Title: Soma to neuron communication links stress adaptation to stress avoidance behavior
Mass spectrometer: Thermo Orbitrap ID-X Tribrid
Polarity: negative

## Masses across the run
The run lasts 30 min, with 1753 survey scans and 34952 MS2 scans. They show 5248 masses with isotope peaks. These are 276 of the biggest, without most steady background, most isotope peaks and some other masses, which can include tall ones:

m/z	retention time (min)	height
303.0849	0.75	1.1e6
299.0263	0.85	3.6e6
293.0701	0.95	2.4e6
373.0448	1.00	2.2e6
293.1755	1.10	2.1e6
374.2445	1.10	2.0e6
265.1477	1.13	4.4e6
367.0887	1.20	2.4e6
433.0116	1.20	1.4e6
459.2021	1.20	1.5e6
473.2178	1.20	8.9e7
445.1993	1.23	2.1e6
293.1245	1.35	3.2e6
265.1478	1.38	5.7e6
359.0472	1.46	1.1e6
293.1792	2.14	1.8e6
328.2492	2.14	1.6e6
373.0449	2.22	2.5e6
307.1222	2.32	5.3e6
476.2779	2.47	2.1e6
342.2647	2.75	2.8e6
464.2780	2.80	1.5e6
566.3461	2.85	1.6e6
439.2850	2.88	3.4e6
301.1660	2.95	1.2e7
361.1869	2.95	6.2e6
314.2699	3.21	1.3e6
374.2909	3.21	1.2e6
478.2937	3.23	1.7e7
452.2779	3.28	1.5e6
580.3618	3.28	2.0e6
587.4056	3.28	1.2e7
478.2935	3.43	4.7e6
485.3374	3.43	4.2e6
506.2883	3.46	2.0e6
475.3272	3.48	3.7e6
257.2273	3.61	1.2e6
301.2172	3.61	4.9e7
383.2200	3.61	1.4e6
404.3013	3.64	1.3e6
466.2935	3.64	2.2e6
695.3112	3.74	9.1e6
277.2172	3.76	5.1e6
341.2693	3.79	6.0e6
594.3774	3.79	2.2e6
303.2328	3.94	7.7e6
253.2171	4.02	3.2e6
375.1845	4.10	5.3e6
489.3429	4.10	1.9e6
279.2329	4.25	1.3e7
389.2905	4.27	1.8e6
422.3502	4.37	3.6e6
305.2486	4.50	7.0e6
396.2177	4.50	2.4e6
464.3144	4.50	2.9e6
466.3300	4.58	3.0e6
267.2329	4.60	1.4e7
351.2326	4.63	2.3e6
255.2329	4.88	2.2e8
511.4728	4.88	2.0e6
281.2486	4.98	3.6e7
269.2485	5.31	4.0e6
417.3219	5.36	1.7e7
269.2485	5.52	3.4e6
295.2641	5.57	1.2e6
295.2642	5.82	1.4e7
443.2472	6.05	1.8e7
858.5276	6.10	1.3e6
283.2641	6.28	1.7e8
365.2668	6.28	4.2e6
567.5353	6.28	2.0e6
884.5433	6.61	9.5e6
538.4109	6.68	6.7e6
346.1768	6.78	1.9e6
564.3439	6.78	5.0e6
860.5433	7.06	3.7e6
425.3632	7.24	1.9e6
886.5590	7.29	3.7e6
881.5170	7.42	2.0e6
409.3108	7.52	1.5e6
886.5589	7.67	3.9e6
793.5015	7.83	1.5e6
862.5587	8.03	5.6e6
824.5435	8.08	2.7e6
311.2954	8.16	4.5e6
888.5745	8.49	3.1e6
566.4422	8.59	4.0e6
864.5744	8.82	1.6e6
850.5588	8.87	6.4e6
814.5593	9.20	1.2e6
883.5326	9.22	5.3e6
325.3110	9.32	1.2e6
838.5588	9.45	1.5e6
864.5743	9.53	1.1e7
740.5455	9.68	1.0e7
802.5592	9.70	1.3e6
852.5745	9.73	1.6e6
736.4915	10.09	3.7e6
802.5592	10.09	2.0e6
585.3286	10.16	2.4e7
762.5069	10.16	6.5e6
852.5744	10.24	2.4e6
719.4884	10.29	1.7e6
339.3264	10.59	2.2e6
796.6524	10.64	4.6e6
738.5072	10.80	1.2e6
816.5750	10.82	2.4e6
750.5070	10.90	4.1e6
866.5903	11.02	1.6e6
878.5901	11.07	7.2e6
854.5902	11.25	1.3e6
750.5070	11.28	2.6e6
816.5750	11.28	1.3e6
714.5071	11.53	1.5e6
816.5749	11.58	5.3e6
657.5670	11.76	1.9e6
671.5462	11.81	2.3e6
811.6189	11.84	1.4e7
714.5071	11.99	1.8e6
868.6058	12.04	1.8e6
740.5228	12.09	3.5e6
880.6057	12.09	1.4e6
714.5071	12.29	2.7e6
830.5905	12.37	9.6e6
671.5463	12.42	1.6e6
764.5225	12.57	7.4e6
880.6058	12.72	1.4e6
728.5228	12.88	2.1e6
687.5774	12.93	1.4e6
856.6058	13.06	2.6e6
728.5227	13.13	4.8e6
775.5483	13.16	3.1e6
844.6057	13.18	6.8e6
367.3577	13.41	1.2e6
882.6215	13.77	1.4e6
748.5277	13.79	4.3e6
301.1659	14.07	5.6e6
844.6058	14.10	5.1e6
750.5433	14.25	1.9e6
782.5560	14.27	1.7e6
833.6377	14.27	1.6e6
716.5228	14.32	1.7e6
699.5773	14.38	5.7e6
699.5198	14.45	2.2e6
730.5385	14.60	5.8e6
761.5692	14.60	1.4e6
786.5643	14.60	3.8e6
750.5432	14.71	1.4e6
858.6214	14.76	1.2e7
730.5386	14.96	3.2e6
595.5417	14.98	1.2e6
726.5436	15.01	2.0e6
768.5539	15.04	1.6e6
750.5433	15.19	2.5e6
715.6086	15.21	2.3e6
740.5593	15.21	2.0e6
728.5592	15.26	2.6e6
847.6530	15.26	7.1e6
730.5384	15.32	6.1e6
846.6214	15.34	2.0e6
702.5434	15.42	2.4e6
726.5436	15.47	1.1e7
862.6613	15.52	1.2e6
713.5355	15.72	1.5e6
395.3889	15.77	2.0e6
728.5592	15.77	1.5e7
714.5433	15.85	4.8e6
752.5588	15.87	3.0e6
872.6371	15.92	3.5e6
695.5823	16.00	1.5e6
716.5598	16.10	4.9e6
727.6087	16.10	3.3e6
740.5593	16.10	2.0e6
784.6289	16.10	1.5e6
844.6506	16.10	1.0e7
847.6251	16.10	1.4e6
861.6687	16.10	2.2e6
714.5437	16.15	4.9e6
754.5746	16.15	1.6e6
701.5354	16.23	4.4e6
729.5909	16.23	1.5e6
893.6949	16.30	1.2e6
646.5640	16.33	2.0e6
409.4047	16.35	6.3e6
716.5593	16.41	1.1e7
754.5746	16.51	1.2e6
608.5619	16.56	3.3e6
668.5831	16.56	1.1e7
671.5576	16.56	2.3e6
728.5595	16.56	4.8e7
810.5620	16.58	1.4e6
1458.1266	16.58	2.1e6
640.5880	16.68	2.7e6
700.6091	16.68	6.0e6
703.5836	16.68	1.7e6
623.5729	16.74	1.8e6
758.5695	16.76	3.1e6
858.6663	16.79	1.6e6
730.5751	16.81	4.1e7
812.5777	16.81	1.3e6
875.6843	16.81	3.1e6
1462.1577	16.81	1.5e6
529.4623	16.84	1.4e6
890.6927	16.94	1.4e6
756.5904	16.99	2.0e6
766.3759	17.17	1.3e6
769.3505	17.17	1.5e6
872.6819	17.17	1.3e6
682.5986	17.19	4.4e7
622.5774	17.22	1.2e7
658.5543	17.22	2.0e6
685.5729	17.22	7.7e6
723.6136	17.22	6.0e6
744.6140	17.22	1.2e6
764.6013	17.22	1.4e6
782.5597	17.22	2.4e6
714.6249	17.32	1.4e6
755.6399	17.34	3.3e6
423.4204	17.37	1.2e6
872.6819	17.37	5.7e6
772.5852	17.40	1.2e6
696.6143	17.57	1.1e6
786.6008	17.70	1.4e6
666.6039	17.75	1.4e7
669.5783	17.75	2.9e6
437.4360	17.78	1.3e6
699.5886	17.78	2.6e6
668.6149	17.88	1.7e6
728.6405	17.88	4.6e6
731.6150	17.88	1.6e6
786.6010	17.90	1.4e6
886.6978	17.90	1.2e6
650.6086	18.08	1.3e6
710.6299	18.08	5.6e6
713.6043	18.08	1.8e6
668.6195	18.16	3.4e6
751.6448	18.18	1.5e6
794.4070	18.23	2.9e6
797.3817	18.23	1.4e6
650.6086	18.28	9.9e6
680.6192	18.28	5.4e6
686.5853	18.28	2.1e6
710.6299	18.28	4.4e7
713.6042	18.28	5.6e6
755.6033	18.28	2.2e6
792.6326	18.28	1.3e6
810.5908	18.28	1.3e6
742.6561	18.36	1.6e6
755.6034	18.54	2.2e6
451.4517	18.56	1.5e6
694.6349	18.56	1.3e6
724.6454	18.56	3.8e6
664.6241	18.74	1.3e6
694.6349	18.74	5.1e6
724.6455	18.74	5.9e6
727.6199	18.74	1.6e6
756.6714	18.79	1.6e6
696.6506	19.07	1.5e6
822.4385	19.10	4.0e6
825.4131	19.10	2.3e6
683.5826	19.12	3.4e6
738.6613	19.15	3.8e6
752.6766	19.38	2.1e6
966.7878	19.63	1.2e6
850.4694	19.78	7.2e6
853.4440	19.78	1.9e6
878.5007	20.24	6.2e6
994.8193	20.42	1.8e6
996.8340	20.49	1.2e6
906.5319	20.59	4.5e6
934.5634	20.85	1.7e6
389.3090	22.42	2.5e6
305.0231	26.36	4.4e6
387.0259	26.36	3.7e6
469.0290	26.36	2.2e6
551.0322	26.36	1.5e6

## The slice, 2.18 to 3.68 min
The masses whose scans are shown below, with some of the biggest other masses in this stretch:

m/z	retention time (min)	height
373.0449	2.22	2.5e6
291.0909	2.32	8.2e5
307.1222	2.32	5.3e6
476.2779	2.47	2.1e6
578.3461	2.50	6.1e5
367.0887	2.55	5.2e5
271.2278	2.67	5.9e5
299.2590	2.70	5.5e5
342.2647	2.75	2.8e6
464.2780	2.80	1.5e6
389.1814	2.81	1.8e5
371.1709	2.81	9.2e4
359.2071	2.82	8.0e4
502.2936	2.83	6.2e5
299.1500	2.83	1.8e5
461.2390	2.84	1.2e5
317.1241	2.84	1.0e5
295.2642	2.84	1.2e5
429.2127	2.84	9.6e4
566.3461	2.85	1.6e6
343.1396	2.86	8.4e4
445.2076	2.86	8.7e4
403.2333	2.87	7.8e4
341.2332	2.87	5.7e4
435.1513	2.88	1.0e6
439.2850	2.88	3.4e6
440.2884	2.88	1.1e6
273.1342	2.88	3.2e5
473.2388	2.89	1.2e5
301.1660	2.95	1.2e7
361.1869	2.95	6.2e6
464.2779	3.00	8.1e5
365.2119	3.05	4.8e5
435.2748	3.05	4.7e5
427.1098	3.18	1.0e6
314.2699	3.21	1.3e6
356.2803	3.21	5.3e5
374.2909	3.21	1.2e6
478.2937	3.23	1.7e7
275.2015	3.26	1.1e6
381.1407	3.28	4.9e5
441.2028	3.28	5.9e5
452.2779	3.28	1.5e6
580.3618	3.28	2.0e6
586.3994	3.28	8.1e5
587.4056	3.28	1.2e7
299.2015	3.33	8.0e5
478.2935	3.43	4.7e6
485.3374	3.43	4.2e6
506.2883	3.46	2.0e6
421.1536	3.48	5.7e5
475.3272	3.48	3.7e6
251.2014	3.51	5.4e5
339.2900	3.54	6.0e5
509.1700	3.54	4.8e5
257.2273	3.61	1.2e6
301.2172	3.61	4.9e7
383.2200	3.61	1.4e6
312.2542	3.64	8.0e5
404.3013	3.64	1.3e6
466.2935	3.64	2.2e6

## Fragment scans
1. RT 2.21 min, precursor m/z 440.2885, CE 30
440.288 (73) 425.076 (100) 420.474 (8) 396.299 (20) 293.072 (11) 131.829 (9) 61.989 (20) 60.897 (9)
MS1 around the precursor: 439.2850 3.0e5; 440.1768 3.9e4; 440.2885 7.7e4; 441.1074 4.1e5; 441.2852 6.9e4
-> Ion formula probably C28H39O4-. The selected precursor is its M+1 isotope peak. The spectrum may be mixed.

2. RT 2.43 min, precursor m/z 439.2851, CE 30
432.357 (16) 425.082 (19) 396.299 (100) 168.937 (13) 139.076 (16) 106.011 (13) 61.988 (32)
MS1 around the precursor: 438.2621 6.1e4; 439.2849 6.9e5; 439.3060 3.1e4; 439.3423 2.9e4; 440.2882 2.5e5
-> Ion formula probably C28H39O4-. A better scan would help confirm this. Some main peaks are unassigned, so the spectrum may be mixed.

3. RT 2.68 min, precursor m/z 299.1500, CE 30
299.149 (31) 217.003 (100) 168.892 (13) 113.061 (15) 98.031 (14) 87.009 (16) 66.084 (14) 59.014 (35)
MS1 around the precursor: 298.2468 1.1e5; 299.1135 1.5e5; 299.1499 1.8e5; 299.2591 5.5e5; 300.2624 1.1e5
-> Ion formula probably C15H23O6-. This ion alone may not settle the call. The spectrum may be mixed.

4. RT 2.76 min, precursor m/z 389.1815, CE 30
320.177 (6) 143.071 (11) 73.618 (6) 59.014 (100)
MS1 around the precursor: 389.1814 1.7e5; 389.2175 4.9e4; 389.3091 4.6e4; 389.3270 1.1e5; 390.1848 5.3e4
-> Ion formula probably C18H29O9-. The spectrum may be mixed.
Peak assignments:
- 143.071 = C7H11O3-
- 59.014 = C2H3O2-

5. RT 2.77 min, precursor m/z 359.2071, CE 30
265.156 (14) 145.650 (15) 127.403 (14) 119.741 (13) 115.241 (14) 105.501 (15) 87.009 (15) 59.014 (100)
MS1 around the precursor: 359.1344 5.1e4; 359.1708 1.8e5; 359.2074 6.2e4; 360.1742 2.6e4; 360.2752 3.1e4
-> Ion formula probably C18H31O7-. The spectrum may be mixed.
Peak assignments:
- 87.009 = C3H3O3-
- 59.014 = C2H3O2-

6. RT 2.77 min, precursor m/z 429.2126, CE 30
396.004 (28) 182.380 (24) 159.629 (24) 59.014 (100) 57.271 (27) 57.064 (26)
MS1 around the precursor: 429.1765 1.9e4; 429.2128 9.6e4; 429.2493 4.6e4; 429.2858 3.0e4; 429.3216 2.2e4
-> Ion formula probably C21H33O9-. A better scan would help confirm this. Some main peaks are unassigned, so the spectrum may be mixed. The spectrum may be mixed.

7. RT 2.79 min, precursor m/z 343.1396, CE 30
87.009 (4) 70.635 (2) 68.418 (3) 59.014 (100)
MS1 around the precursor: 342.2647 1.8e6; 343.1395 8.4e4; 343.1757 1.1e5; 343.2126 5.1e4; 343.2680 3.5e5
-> Composition C16H23O8-; not identified further. A better scan would help confirm this. The spectrum may be mixed.
Peak assignments:
- 59.014 = C2H3O2-

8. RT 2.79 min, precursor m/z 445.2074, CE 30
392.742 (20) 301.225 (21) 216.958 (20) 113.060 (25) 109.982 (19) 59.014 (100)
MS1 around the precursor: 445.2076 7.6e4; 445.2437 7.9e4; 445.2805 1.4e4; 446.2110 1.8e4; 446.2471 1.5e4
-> Composition C21H33O10-; not identified further. This ion alone may not settle the call.
Peak assignments:
- 113.060 = C6H9O2-
- 59.014 = C2H3O2-

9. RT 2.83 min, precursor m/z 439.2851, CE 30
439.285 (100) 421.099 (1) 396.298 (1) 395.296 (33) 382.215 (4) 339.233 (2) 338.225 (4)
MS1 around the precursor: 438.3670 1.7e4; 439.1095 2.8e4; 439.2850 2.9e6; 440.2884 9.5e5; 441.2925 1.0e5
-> C28H39O4-; most likely C28H40O4 as [M-H]-. No structure assigned.
Peak assignments:
- 439.285 = C28H39O4- (precursor)
- 395.296 = C27H39O2- (CO2 lost)
- 382.215 = C24H30O4-•
- 339.233 = C23H31O2-
- 338.225 = C23H30O2-•

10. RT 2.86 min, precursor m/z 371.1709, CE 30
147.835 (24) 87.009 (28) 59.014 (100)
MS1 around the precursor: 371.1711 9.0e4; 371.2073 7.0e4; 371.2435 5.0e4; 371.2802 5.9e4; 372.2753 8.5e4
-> Ion formula probably C18H27O8-. The spectrum may be mixed.
Peak assignments:
- 87.009 = C3H3O3-
- 59.014 = C2H3O2-

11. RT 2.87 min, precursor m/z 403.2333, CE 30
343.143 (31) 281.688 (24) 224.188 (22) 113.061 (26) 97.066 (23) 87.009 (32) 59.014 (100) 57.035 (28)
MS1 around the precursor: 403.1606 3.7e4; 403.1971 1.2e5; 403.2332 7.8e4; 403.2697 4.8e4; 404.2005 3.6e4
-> Composition C20H35O8-; not identified further.
Peak assignments:
- 113.061 = C6H9O2-
- 97.066 = C6H9O-
- 87.009 = C3H3O3-
- 59.014 = C2H3O2-
- 57.035 = C3H5O-

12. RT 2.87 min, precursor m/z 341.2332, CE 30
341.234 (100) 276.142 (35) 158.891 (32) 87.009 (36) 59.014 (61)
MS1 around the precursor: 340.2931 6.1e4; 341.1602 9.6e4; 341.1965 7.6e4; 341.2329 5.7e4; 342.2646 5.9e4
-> Ion formula probably C19H33O5-. The spectrum may be mixed.
Peak assignments:
- 341.234 = C19H33O5- (precursor)
- 87.009 = C3H3O3-
- 59.014 = C2H3O2-

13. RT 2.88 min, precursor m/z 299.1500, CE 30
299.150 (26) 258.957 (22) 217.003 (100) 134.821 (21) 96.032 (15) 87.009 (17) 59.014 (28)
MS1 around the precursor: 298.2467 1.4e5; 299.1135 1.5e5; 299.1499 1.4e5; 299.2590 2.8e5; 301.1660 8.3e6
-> No annotation. The spectrum may be mixed.

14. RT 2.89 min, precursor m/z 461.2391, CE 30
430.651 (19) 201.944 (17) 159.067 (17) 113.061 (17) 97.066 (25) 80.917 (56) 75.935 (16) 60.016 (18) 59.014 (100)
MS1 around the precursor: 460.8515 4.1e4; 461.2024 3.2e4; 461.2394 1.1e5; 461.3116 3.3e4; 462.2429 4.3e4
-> Composition C22H37O10-; not identified further. A better scan would help confirm this. The spectrum may be mixed.
Peak assignments:
- 159.067 = C7H11O4-
- 113.061 = C6H9O2-
- 97.066 = C6H9O-
- 59.014 = C2H3O2-

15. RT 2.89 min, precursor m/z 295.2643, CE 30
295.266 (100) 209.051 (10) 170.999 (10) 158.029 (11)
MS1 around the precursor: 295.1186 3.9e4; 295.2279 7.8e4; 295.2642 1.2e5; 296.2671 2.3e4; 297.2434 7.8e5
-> Composition C19H35O2-; not identified further. A better scan would help confirm this. The spectrum may be mixed.

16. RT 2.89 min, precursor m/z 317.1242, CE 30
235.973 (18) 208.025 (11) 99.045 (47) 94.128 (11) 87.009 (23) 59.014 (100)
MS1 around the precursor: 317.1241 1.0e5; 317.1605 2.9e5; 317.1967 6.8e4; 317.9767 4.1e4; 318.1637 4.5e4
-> Composition C14H21O8-; not identified further. A better scan would help confirm this. The spectrum may be mixed.
Peak assignments:
- 99.045 = C5H7O2-
- 87.009 = C3H3O3-
- 59.014 = C2H3O2-

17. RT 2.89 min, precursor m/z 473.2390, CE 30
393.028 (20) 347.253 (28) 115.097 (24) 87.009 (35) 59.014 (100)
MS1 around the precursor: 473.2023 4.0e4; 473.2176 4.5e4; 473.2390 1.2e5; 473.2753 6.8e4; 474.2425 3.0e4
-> Ion formula probably C23H37O10-. A better scan would help confirm this. The spectrum may be mixed.
Peak assignments:
- 87.009 = C3H3O3-
- 59.014 = C2H3O2-

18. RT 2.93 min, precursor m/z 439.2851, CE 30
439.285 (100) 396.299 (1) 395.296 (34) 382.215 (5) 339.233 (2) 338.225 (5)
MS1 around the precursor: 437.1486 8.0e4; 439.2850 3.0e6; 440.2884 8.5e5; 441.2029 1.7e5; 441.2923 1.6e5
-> C28H39O4-; most likely C28H40O4 as [M-H]-. No structure assigned.
Peak assignments:
- 439.285 = C28H39O4- (precursor)
- 395.296 = C27H39O2- (CO2 lost)
- 382.215 = C24H30O4-•
- 339.233 = C23H31O2-
- 338.225 = C23H30O2-•

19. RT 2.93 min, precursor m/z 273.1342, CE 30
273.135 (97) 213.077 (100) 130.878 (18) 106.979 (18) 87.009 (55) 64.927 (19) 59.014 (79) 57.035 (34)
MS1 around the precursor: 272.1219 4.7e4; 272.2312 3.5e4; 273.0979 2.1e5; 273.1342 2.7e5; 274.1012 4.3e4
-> Composition C13H21O6-; not identified further.
Peak assignments:
- 273.135 = C13H21O6- (precursor)
- 213.077 = C10H13O5- (C3H8O lost)
- 87.009 = C3H3O3-
- 59.014 = C2H3O2-
- 57.035 = C3H5O-

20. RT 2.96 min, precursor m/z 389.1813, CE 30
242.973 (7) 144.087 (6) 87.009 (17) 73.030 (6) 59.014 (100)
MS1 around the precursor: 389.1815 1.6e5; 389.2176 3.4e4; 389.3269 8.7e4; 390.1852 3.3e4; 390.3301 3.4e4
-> Composition C18H29O9-; not identified further.
Peak assignments:
- 87.009 = C3H3O3-
- 73.030 = C3H5O2-
- 59.014 = C2H3O2-

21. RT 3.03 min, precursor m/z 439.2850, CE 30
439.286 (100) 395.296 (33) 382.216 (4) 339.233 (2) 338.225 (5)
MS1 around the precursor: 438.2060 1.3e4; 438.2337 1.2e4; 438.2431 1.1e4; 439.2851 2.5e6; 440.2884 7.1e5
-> C28H39O4-; most likely C28H40O4 as [M-H]-. No structure assigned.
Peak assignments:
- 439.286 = C28H39O4- (precursor)
- 395.296 = C27H39O2- (CO2 lost)
- 382.216 = C24H30O4-•
- 339.233 = C23H31O2-
- 338.225 = C23H30O2-•

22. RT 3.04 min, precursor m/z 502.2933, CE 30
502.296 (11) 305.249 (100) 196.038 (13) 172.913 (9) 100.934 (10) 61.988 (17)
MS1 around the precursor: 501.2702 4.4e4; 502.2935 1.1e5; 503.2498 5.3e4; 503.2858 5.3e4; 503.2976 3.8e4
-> Fragments are those of a lysophosphatidylethanolamine. Mass fits LPE 20:3, C25H46NO7P, as [M-H]-.
Peak assignments:
- 502.296 = C25H45NO7P- (precursor)
- 305.249 = C20H33O2-
- 196.038 = C5H11NO5P-

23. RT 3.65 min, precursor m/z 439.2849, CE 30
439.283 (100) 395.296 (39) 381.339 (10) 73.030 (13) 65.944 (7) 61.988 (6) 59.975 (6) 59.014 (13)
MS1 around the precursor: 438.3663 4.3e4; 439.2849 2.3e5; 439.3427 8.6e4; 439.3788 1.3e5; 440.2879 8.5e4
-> Ion formula probably C28H39O4-. A better scan would help confirm this. The spectrum may be mixed.
Peak assignments:
- 439.283 = C28H39O4- (precursor)
- 395.296 = C27H39O2- (CO2 lost)
- 73.030 = C3H5O2-
- 59.014 = C2H3O2-

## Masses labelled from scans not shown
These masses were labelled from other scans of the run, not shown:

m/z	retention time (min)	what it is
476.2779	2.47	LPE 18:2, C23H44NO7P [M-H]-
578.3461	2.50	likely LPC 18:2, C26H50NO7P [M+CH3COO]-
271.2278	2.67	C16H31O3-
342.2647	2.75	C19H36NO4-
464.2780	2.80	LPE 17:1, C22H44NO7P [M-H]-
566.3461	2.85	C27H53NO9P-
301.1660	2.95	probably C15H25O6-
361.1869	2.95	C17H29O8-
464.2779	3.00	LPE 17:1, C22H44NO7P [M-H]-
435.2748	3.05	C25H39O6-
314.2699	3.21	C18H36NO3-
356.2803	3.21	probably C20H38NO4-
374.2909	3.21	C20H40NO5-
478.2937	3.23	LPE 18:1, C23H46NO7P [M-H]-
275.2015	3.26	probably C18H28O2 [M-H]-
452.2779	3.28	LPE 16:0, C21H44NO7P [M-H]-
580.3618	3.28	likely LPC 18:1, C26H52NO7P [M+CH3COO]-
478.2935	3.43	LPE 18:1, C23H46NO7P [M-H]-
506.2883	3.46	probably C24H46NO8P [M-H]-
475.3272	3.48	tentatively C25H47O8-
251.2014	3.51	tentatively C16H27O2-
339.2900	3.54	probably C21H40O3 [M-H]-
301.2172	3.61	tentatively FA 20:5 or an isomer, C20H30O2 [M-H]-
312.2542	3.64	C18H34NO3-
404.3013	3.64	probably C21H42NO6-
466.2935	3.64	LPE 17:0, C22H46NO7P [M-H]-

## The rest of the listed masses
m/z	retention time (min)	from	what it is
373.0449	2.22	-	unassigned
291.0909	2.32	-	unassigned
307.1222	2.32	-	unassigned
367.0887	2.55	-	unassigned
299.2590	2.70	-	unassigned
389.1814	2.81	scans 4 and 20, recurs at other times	tentatively C18H29O9- (the spectrum may be mixed) (perhaps background, or a peak's tail)
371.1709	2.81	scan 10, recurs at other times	tentatively C18H27O8- (the spectrum may be mixed) (perhaps background, or a peak's tail)
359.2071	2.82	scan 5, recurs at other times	tentatively C18H31O7- (the spectrum may be mixed) (perhaps background, or a peak's tail)
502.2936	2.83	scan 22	LPE 20:3, C25H46NO7P [M-H]-
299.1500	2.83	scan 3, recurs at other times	tentatively C15H23O6- (the spectrum may be mixed) (perhaps background, or a peak's tail)
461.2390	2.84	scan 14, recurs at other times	probably C22H37O10- (the spectrum may be mixed) (perhaps background, or a peak's tail)
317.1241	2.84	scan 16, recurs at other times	probably C14H21O8- (the spectrum may be mixed) (perhaps background, or a peak's tail)
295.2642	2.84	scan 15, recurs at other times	probably C19H35O2- (the spectrum may be mixed) (perhaps background, or a peak's tail)
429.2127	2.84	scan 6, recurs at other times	tentatively C21H33O9- (the spectrum may be mixed) (perhaps background, or a peak's tail)
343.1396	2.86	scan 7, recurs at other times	probably C16H23O8- (the spectrum may be mixed) (perhaps background, or a peak's tail)
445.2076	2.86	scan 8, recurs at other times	probably C21H33O10- (perhaps background, or a peak's tail)
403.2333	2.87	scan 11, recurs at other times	C20H35O8- (perhaps background, or a peak's tail)
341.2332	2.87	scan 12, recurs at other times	tentatively C19H33O5- (the spectrum may be mixed) (perhaps background, or a peak's tail)
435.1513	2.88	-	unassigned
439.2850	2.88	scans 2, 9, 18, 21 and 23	probably C28H40O4 [M-H]-
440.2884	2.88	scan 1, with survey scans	probably an isotope peak of 439.2850
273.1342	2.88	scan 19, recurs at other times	C13H21O6- (perhaps background, or a peak's tail)
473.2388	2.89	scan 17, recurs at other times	tentatively C23H37O10- (the spectrum may be mixed) (perhaps background, or a peak's tail)
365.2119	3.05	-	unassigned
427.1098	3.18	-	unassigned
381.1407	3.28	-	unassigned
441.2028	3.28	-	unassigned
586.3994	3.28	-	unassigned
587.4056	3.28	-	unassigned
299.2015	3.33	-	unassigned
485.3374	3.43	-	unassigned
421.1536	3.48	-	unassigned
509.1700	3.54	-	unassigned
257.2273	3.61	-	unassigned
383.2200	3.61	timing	probably [M-H+CH3COONa]- of the molecule that gives 301.2172 (tentatively FA 20:5 or an isomer)

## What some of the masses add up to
- At 3.61 min, 2 masses probably come from one molecule, tentatively FA 20:5 or an isomer (C20H30O2): 301.2172 [M-H]- and 383.2200 [M-H+CH3COONa]-.